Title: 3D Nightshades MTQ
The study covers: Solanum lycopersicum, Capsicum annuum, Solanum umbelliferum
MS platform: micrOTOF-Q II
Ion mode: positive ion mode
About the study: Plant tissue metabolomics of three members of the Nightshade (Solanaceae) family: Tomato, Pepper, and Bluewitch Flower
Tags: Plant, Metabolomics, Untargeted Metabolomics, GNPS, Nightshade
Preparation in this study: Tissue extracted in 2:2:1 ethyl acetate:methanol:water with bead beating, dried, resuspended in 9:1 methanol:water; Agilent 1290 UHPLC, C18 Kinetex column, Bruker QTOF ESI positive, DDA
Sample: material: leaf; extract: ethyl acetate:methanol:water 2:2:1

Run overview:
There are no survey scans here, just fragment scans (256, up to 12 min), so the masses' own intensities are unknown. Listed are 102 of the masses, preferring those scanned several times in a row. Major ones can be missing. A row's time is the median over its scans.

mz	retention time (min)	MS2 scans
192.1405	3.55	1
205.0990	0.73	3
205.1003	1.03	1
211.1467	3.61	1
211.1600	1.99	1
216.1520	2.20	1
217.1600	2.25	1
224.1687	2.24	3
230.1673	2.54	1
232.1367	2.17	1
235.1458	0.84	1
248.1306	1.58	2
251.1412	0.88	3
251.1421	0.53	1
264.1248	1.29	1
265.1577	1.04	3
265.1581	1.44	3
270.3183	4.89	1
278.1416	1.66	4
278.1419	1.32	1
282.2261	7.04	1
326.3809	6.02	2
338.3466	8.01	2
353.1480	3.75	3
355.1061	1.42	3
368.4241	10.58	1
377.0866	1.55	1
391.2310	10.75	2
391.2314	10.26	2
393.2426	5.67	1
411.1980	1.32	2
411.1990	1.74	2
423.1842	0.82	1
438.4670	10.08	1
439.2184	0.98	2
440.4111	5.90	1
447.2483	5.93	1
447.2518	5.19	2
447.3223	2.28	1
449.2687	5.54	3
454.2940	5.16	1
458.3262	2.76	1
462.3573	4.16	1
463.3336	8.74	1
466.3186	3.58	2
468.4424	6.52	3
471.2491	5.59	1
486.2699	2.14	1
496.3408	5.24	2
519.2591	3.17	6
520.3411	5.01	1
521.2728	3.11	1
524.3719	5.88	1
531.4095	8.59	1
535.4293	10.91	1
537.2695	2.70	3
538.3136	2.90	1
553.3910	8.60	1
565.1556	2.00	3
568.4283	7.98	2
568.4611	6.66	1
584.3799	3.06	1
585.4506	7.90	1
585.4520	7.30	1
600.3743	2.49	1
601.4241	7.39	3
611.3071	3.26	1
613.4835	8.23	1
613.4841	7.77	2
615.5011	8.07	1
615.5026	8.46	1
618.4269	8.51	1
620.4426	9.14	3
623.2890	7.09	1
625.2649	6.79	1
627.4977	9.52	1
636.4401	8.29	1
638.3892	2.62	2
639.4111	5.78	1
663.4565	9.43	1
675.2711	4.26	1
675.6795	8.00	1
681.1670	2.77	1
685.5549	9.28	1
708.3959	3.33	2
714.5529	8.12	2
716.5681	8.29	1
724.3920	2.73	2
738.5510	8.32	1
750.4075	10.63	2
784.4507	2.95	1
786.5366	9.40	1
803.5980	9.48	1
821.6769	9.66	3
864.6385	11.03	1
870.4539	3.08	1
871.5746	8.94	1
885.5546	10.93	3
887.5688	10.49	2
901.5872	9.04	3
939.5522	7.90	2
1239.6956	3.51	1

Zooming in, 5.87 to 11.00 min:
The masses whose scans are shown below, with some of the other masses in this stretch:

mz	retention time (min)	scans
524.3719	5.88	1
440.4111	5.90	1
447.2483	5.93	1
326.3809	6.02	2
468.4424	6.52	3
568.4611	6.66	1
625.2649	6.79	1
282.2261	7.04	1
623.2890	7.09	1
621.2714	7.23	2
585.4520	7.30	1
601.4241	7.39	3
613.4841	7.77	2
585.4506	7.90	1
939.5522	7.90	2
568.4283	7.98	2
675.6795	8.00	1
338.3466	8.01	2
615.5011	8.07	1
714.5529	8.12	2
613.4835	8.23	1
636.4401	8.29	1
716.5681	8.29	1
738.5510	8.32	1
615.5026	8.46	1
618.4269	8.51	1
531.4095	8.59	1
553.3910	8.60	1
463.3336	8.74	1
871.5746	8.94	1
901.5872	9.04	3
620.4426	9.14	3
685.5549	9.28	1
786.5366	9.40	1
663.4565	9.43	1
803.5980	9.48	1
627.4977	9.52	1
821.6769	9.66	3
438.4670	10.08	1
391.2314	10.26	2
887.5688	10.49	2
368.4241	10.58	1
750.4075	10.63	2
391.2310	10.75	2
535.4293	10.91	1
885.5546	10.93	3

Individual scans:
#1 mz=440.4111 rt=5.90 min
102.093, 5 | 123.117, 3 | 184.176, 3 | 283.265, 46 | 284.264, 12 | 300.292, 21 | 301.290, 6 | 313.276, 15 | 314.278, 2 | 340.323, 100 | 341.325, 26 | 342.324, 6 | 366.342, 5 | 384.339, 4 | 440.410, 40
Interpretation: C27H54NO3+; most likely C27H53NO3 as [M+H]+. No structure assigned.
Peak assignments:
  102.093 C5H12NO+
  283.265 C18H35O2+ (loss of C9H19NO)
  300.292 C18H38NO2+ (loss of C9H16O)
  313.276 C19H37O3+ (loss of C8H17N)
  340.323 C21H42NO2+ (loss of C6H12O)
  440.410 C27H54NO3+ precursor
Candidates for C27H53NO3 [M+H]+, with the chance of each:
  CCCCCCCCCCCCCCCC(=O)OCCN1C(C)(C)CC(O)CC1(C)C (in silico): 0.20
  other: 0.80

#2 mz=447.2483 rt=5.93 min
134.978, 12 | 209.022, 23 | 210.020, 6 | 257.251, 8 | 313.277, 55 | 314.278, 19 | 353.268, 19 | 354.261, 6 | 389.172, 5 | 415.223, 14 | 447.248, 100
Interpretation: Tentatively CCCCCCCCCCCCCCCC(=O)OCC(O)COP(=O)(O)OC or a related isomer (C20H41O7P, [M+Na]+). Class: Glycerophospholipids.
Peak assignments:
  313.277 C19H37O3+ (loss of CH4NaO4P)
  353.268 C19H38NaO4+ (loss of CH3O3P)
  389.172 C16H31NaO7P+ (loss of C4H10)
  415.223 C19H37NaO6P+ (loss of CH4O)
  447.248 C20H41NaO7P+ precursor

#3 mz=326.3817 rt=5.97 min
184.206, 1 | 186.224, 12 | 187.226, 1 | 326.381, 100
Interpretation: Likely Didecyl-dimethylammonium, CCCCCCCCCC[N+](C)(C)CCCCCCCCCC or a close isomer (C22H48N, [M]+). A better scan would help confirm this.
Peak assignments:
  184.206 C12H26N+ (loss of C10H22)
  186.224 C12H28N+ (loss of C10H20)
  326.381 C22H48N+ precursor

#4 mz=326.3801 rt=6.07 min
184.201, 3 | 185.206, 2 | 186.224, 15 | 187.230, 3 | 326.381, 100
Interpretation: Tentatively Didecyl-dimethylammonium, CCCCCCCCCC[N+](C)(C)CCCCCCCCCC or a related isomer (C22H48N, [M]+).

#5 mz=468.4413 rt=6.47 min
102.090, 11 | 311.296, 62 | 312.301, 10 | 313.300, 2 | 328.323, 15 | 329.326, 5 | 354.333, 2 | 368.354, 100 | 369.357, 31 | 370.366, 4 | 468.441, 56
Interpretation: Tentatively CCCCCCCCCCCCCCCCCC(=O)OCCN1C(C)(C)CC(O)CC1(C)C or a related isomer (C29H57NO3, [M+H]+). Class: Fatty Acyls.
Peak assignments:
  102.090 C5H12NO+
  311.296 C20H39O2+ (loss of C9H19NO)
  328.323 C20H42NO2+ (loss of C9H16O)
  368.354 C23H46NO2+ (loss of C6H12O)
  370.366 C23H48NO2+ (loss of C6H10O)
  468.441 C29H58NO3+ precursor

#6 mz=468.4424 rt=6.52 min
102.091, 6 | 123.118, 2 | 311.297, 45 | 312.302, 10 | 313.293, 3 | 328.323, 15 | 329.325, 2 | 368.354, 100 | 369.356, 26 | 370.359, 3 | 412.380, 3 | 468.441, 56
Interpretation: Tentatively CCCCCCCCCCCCCCCCCC(=O)OCCN1C(C)(C)CC(O)CC1(C)C or a related isomer (C29H57NO3, [M+H]+).
Peak assignments:
  102.091 C5H12NO+
  311.297 C20H39O2+ (loss of C9H19NO)
  328.323 C20H42NO2+ (loss of C9H16O)
  368.354 C23H46NO2+ (loss of C6H12O)
  468.441 C29H58NO3+ precursor

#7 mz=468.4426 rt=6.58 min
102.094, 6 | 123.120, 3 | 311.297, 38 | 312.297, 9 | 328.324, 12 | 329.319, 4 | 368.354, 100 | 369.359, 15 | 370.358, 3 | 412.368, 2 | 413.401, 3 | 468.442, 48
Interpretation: Tentatively CCCCCCCCCCCCCCCCCC(=O)OCCN1C(C)(C)CC(O)CC1(C)C or a related isomer (C29H57NO3, [M+H]+). Class: Fatty Acyls.
Peak assignments:
  311.297 C20H39O2+ (loss of C9H19NO)
  328.324 C20H42NO2+ (loss of C9H16O)
  368.354 C23H46NO2+ (loss of C6H12O)
  468.442 C29H58NO3+ precursor

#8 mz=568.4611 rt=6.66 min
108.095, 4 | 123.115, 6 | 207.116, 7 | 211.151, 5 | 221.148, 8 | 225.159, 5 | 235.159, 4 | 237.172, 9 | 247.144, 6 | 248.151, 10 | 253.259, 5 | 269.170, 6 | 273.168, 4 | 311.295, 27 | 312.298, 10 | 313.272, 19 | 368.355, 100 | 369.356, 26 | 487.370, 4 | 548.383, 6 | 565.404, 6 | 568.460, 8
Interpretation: Best ion formula, uncertain: C33H62NO6+. A better scan would help confirm this.
Peak assignments:
  207.116 C16H15+
  248.151 C11H22NO5+
  273.168 C14H25O5+
  311.295 C20H39O2+
  313.272 C19H37O3+
  368.355 C23H46NO2+
  568.460 C33H62NO6+ precursor
Candidates for C33H61NO6 [M+H]+, with the chance of each:
  CCCCCCCCCCCCCCCCCC(=O)OCCN1C(C)(C)CC(OC(=O)CCC(=O)O)CC1(C)C (in silico): 0.13
  other: 0.87

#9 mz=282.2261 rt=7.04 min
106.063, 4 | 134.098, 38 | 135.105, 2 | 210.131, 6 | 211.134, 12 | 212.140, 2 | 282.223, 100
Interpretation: Tentatively N-phenyl-4-(2,4,4-trimethylpentan-2-yl)aniline, CC(C)(C)CC(C)(C)c1ccc(Nc2ccccc2)cc1 (C20H27N, [M+H]+). Class: Benzene and substituted derivatives.
Peak assignments:
  134.098 C9H12N+ (loss of C11H16)
  282.223 C20H28N+ precursor
Candidates for C20H27N [M+H]+, with the chance of each:
  N-phenyl-4-(2,4,4-trimethylpentan-2-yl)aniline, CC(C)(C)CC(C)(C)c1ccc(Nc2ccccc2)cc1: 0.58
  DBDPA, CC(C)(C)c1ccc(Nc2ccc(C(C)(C)C)cc2)cc1: 0.10
  4-(2-methylheptan-2-yl)-N-phenylaniline, CCCCCC(C)(C)c1ccc(Nc2ccccc2)cc1: 0.06
  other: 0.26

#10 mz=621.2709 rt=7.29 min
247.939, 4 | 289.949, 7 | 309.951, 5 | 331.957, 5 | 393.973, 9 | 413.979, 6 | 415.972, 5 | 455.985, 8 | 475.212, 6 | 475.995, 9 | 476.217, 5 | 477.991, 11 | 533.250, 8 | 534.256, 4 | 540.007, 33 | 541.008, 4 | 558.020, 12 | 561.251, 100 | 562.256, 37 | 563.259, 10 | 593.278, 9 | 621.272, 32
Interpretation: Best ion formula, uncertain: C36H37N4O6+.

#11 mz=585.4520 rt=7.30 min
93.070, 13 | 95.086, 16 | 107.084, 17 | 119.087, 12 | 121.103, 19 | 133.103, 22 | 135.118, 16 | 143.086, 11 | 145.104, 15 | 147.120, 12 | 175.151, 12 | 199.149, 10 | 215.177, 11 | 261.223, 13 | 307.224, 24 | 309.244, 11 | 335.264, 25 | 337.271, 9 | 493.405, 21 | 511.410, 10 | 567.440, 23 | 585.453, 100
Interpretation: Composition C37H61O5+; not identified further. Class: Glycerolipids.
Peak assignments:
  93.070 C7H9+
  95.086 C7H11+
  107.084 C8H11+
  119.087 C9H11+
  121.103 C9H13+
  135.118 C10H15+
  143.086 C11H11+
  199.149 C15H19+
  215.177 C16H23+
  261.223 C18H29O+
  307.224 C19H31O3+
  309.244 C19H33O3+
  337.271 C21H37O3+
  493.405 C34H53O2+ (loss of C3H8O3)
  511.410 C34H55O3+ (loss of C3H6O2)
  567.440 C37H59O4+ (loss of H2O)
  585.453 C37H61O5+ precursor

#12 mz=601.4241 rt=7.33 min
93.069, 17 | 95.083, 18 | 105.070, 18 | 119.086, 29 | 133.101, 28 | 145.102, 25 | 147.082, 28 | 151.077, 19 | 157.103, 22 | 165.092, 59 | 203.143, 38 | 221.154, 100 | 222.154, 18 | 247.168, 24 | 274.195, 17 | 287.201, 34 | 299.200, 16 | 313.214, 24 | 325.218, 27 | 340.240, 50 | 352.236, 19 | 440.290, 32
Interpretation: Best ion formula, uncertain: C40H57O4+.
Peak assignments:
  93.069 C7H9+
  105.070 C8H9+
  119.086 C9H11+
  133.101 C10H13+
  145.102 C11H13+
  147.082 C10H11O+
  151.077 C9H11O2+
  165.092 C10H13O2+
  203.143 C14H19O+
  221.154 C14H21O2+
  247.168 C16H23O2+
  287.201 C19H27O2+
  299.200 C20H27O2+
  313.214 C21H29O2+
  325.218 C22H29O2+

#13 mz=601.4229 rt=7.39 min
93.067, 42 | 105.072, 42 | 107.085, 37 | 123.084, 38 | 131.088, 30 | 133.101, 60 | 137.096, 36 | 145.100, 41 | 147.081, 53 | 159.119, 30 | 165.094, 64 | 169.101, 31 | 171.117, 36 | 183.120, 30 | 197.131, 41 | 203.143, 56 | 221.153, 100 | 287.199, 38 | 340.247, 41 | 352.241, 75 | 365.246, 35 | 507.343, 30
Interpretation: Best ion formula, uncertain: C40H57O4+. A better scan would help confirm this.
Peak assignments:
  107.085 C8H11+
  133.101 C10H13+
  137.096 C9H13O+
  145.100 C11H13+
  147.081 C10H11O+
  169.101 C13H13+
  171.117 C13H15+
  197.131 C15H17+
  203.143 C14H19O+
  221.153 C14H21O2+
  287.199 C19H27O2+
  365.246 C25H33O2+
  507.343 C33H47O4+ (loss of C7H10)

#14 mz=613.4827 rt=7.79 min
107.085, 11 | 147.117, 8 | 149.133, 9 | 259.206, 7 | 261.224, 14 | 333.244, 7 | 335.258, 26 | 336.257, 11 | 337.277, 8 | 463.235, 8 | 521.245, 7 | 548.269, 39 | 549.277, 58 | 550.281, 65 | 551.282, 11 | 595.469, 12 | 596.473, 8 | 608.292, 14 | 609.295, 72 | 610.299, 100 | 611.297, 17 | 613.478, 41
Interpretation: Best ion formula, uncertain: C39H65O5+. Some main peaks are unassigned, so the spectrum may be mixed.

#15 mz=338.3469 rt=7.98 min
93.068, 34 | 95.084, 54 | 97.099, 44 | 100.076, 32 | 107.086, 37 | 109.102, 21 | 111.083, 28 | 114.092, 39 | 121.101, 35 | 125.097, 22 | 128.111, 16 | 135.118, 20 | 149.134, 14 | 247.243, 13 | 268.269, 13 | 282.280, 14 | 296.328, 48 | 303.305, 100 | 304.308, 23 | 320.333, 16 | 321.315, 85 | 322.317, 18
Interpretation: A weak lead: FA 22:1 amide, C22H43NO, [M+H]+.
Peak assignments:
  100.076 C5H10NO+
  107.086 C8H11+
  109.102 C8H13+
  114.092 C6H12NO+
  121.101 C9H13+
  125.097 C8H13O+
  135.118 C10H15+
  149.134 C11H17+
  282.280 C18H36NO+ (loss of C4H8)
  296.328 C20H42N+ (loss of C2H2O)
  303.305 C22H39+ (loss of H2O + NH3)
  320.333 C22H42N+ (loss of H2O)
  321.315 C22H41O+ (loss of NH3)

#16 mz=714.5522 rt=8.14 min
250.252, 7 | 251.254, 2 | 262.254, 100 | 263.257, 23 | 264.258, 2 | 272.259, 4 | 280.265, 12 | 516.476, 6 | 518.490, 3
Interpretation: A weak lead: HexCer 34:2;O3, C40H75NO9, [M+H]+.
Peak assignments:
  250.252 C17H32N+
  262.254 C18H32N+
  280.265 C18H34NO+
  516.476 C34H62NO2+ (loss of C6H14O7)

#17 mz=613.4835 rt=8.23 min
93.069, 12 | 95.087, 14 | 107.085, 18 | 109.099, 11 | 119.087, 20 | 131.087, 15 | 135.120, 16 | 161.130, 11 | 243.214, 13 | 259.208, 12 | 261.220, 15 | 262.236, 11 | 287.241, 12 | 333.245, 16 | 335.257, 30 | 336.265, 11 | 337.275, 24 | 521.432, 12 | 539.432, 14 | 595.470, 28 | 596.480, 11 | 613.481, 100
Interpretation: Best ion formula, uncertain: C39H65O5+.
Peak assignments:
  93.069 C7H9+
  95.087 C7H11+
  107.085 C8H11+
  119.087 C9H11+
  131.087 C10H11+
  259.208 C18H27O+
  261.220 C18H29O+
  333.245 C21H33O3+
  335.257 C21H35O3+
  337.275 C21H37O3+
  521.432 C36H57O2+ (loss of C3H8O3)
  595.470 C39H63O4+ (loss of H2O)
  613.481 C39H65O5+ precursor

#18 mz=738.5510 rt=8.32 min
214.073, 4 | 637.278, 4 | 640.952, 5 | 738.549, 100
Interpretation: Composition C40H77NNaO9+; not identified further. Another ion of the same compound would help confirm this.

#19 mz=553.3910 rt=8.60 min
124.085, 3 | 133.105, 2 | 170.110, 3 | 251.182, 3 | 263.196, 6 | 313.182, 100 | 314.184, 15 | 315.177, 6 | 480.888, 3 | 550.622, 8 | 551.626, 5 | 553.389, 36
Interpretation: Likely CCCCCCCCCCCCOC(=O)CCSCCC(=O)OCCCCCCC(O)CCCCC or a close isomer (C30H58O5S, [M+Na]+). Class: Carboxylic acids and derivatives. Another ion of the same compound would help confirm this.
Peak assignments:
  263.196 C15H28NaO2+
  553.389 C30H58NaO5S+ precursor

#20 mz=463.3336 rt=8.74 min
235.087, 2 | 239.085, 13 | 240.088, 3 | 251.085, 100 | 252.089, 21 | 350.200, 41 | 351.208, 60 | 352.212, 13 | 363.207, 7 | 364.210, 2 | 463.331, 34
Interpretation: Tentatively 1,4-bis(octylamino)anthracene-9,10-dione, CCCCCCCCNc1ccc(NCCCCCCCC)c2c1C(=O)c1ccccc1C2=O or a related isomer (C30H42N2O2, [M+H]+). Class: Anthracenes.
Peak assignments:
  239.085 C19H11+
  251.085 C20H11+
  351.208 C22H27N2O2+ (loss of C8H16)
  363.207 C23H27N2O2+ (loss of C7H16)
  463.331 C30H43N2O2+ precursor
Candidates for C30H42N2O2 [M+H]+, with the chance of each:
  1,4-bis(octylamino)anthracene-9,10-dione, CCCCCCCCNc1ccc(NCCCCCCCC)c2c1C(=O)c1ccccc1C2=O: 0.26
  1,4-bis(2-ethylhexylamino)anthracene-9,10-dione, CCCCC(CC)CNc1ccc(NCC(CC)CCCC)c2c1C(=O)c1ccccc1C2=O: 0.26
  other: 0.48

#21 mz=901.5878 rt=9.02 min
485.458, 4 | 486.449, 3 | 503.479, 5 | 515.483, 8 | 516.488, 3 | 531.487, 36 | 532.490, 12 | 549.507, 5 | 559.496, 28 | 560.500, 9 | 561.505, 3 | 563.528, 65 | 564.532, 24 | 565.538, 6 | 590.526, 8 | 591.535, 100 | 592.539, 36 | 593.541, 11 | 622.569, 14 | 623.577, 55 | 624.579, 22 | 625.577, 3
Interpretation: Best ion formula, uncertain: C56H77N4O6+. A better scan would help confirm this.

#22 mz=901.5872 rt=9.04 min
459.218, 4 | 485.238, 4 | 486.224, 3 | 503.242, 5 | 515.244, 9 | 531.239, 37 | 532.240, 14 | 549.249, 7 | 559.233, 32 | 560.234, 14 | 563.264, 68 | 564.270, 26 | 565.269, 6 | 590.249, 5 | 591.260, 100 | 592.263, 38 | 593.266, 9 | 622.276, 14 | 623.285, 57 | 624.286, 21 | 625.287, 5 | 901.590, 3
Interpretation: Best ion formula, uncertain: C56H77N4O6+. A better scan would help confirm this.
Peak assignments:
  531.239 C33H31N4O3+
  549.249 C33H33N4O4+
  559.233 C34H31N4O4+
  563.264 C34H35N4O4+
  564.270 C36H38NO5+
  590.249 C37H36NO6+
  591.260 C35H35N4O5+
  623.285 C36H39N4O6+
  901.590 C56H77N4O6+ precursor
Candidates for C56H76N4O6 [M+H]+, with the chance of each:
  C=CC1=C(C)C2=NC1=CC1=NC(=CC3=C(C)C4=C(O)C(OC)(C(=O)OC)C(=C5NC(=C2)C(C)C5CCC(=O)OCC=C(C)CCCC(C)CCCC(C)CCCC(C)C)C4=N3)C(CC)=C1C: 0.12
  other: 0.88

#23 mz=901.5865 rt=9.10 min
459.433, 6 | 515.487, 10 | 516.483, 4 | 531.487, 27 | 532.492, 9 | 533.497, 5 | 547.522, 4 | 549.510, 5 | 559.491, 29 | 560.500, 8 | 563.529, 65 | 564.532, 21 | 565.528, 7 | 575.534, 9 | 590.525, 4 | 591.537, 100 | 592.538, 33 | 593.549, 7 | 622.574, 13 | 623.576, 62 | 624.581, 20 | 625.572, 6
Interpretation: Best ion formula, uncertain: C56H77N4O6+. A better scan would help confirm this.
Peak assignments:
  459.433 C30H55N2O+
  516.483 C34H62NO2+
Candidates for C56H76N4O6 [M+H]+, with the chance of each:
  C=CC1=C(C)C2=NC1=CC1=NC(=CC3=C(C)C4=C(O)C(OC)(C(=O)OC)C(=C5NC(=C2)C(C)C5CCC(=O)OCC=C(C)CCCC(C)CCCC(C)CCCC(C)C)C4=N3)C(CC)=C1C: 0.12
  other: 0.88

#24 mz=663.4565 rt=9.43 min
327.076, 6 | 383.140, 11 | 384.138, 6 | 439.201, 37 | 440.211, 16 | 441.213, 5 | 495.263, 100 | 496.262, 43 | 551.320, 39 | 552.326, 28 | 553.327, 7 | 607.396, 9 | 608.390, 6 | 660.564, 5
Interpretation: Likely Tris(2,4-di-tert-butylphenyl)phosphate, CC(C)(C)c1ccc(OP(=O)(Oc2ccc(C(C)(C)C)cc2C(C)(C)C)Oc2ccc(C(C)(C)C)cc2C(C)(C)C)c(C(C)(C)C)c1 (C42H63O4P, [M+H]+). Class: Organic phosphoric acids and derivatives.
Peak assignments:
  327.076 C18H16O4P+
  383.140 C22H24O4P+
  439.201 C26H32O4P+
  495.263 C30H40O4P+ (loss of C12H24)
  607.396 C38H56O4P+ (loss of C4H8)
Candidates for C42H63O4P [M+H]+, with the chance of each:
  Tris(2,4-di-tert-butylphenyl)phosphate, CC(C)(C)c1ccc(OP(=O)(Oc2ccc(C(C)(C)C)cc2C(C)(C)C)Oc2ccc(C(C)(C)C)cc2C(C)(C)C)c(C(C)(C)C)c1: 0.84
  other: 0.16

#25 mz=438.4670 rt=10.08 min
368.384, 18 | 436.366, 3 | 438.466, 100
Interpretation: Best ion formula, uncertain: C29H60NO+. A better scan would help confirm this.

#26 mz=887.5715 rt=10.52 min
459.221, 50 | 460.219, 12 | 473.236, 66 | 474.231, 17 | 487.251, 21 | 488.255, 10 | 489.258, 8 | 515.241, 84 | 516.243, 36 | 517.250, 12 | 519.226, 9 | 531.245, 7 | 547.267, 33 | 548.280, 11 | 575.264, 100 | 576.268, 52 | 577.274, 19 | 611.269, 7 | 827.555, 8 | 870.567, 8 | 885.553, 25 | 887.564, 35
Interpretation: Best ion formula, uncertain: C55H75N4O6+.
Peak assignments:
  474.231 C29H32NO5+
  489.258 C33H33N2O2+
  547.267 C34H35N4O3+
  575.264 C35H35N4O4+
  576.268 C37H38NO5+
  827.555 C53H71N4O4+ (loss of C2H4O2)
  887.564 C55H75N4O6+ precursor

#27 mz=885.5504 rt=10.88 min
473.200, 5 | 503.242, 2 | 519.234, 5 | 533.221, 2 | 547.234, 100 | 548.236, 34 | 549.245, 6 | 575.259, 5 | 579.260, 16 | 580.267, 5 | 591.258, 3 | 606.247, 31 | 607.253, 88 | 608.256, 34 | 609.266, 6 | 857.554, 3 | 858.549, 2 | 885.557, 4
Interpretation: C55H73N4O6+; most likely C55H72N4O6 as [M+H]+. No structure assigned. Class: Tetrapyrroles and derivatives.
Peak assignments:
  547.234 C33H31N4O4+
  549.245 C33H33N4O4+
  579.260 C34H35N4O5+
  580.267 C36H38NO6+
  607.253 C35H35N4O6+
  609.266 C35H37N4O6+
  885.557 C55H73N4O6+ precursor

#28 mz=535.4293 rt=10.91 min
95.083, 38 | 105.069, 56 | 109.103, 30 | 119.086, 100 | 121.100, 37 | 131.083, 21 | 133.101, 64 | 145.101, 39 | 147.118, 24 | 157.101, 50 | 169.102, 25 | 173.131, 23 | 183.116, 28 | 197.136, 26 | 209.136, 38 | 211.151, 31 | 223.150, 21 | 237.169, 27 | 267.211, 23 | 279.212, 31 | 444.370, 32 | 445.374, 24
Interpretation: Best ion formula, uncertain: C40H55+.
Peak assignments:
  105.069 C8H9+
  109.103 C8H13+
  119.086 C9H11+
  121.100 C9H13+
  133.101 C10H13+
  145.101 C11H13+
  147.118 C11H15+
  157.101 C12H13+
  169.102 C13H13+
  173.131 C13H17+
  183.116 C14H15+
  211.151 C16H19+
  223.150 C17H19+
  267.211 C20H27+
  279.212 C21H27+

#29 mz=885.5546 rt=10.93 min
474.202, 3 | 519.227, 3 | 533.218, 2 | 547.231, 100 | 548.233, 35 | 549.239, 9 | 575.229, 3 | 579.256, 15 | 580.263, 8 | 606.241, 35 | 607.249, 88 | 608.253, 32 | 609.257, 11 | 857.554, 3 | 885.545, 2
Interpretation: C55H73N4O6+; most likely C55H72N4O6 as [M+H]+. No structure assigned. Class: Tetrapyrroles and derivatives.
Peak assignments:
  547.231 C33H31N4O4+
  549.239 C34H33N2O5+
  607.249 C35H35N4O6+
  885.545 C55H73N4O6+ precursor

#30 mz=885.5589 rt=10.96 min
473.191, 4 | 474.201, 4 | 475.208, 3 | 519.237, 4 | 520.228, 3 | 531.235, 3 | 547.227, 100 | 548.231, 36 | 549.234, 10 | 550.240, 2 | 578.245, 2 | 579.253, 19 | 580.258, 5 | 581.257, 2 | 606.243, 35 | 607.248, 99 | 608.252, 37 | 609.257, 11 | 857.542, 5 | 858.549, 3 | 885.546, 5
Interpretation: C55H73N4O6+; most likely C55H72N4O6 as [M+H]+. No structure assigned. Class: Tetrapyrroles and derivatives.
Peak assignments:
  519.237 C32H31N4O3+
  547.227 C34H31N2O5+
  579.253 C35H35N2O6+
  885.546 C55H73N4O6+ precursor

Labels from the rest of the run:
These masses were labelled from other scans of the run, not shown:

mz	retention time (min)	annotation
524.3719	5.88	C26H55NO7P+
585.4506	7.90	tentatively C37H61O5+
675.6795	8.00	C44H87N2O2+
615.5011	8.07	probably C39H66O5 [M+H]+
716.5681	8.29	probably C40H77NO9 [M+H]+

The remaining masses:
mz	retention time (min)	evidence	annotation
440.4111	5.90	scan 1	probably C27H53NO3 [M+H]+
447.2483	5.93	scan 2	tentatively CCCCCCCCCCCCCCCC(=O)OCC(O)COP(=O)(O)OC or an isomer, C20H41O7P [M+Na]+
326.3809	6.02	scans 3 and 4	likely Didecyl-dimethylammonium or an isomer, C22H48N [M]+, usually a lab contaminant
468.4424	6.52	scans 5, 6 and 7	tentatively CCCCCCCCCCCCCCCCCC(=O)OCCN1C(C)(C)CC(O)CC1(C)C or an isomer, C29H57NO3 [M+H]+, usually a lab contaminant
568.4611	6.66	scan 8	tentatively C33H62NO6+
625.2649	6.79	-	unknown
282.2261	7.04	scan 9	tentatively N-phenyl-4-(2,4,4-trimethylpentan-2-yl)aniline, C20H27N [M+H]+, usually a lab contaminant
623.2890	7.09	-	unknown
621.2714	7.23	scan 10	tentatively C36H37N4O6+
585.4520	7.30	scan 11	C37H61O5+
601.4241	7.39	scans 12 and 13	tentatively C40H57O4+
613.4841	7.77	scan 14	tentatively C39H65O5+ (the spectrum may be mixed)
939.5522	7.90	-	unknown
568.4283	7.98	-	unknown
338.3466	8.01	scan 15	tentatively FA 22:1 amide, C22H43NO [M+H]+, usually a lab contaminant
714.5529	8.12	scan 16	tentatively HexCer 34:2;O3, C40H75NO9 [M+H]+
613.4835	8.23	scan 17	tentatively C39H65O5+
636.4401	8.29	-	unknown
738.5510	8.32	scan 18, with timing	probably [M+Na]+ of the molecule that gives 716.5681 (C40H77NO9)
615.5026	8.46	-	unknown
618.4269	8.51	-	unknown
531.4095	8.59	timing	probably [M+H]+ of the molecule that gives 553.3910 (likely CCCCCCCCCCCCOC(=O)CCSCCC(=O)OCCCCCCC(O)CCCCC or an isomer), usually a lab contaminant
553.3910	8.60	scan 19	likely CCCCCCCCCCCCOC(=O)CCSCCC(=O)OCCCCCCC(O)CCCCC or an isomer, C30H58O5S [M+Na]+, usually a lab contaminant
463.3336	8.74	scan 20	tentatively 1,4-bis(octylamino)anthracene-9,10-dione or an isomer, C30H42N2O2 [M+H]+, usually a lab contaminant
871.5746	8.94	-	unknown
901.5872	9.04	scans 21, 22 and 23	tentatively C56H77N4O6+
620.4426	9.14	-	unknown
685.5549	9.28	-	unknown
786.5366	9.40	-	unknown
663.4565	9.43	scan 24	likely Tris(2,4-di-tert-butylphenyl)phosphate, C42H63O4P [M+H]+, usually a lab contaminant
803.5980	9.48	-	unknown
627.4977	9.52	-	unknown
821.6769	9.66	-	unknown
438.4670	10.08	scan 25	tentatively C29H60NO+
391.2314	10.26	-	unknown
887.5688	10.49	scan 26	tentatively C55H75N4O6+
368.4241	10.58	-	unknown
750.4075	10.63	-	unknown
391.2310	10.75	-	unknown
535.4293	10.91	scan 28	tentatively C40H55+
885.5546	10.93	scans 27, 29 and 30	probably C55H72N4O6 [M+H]+

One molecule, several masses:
- At 8.29 min, 2 masses probably come from one molecule, C40H77NO9: 716.5681 [M+H]+ and 738.5510 [M+Na]+.
- At 8.60 min, 2 masses probably come from one molecule, likely CCCCCCCCCCCCOC(=O)CCSCCC(=O)OCCCCCCC(O)CCCCC or an isomer (C30H58O5S), usually a lab contaminant: 553.3910 [M+Na]+ and 531.4095 [M+H]+.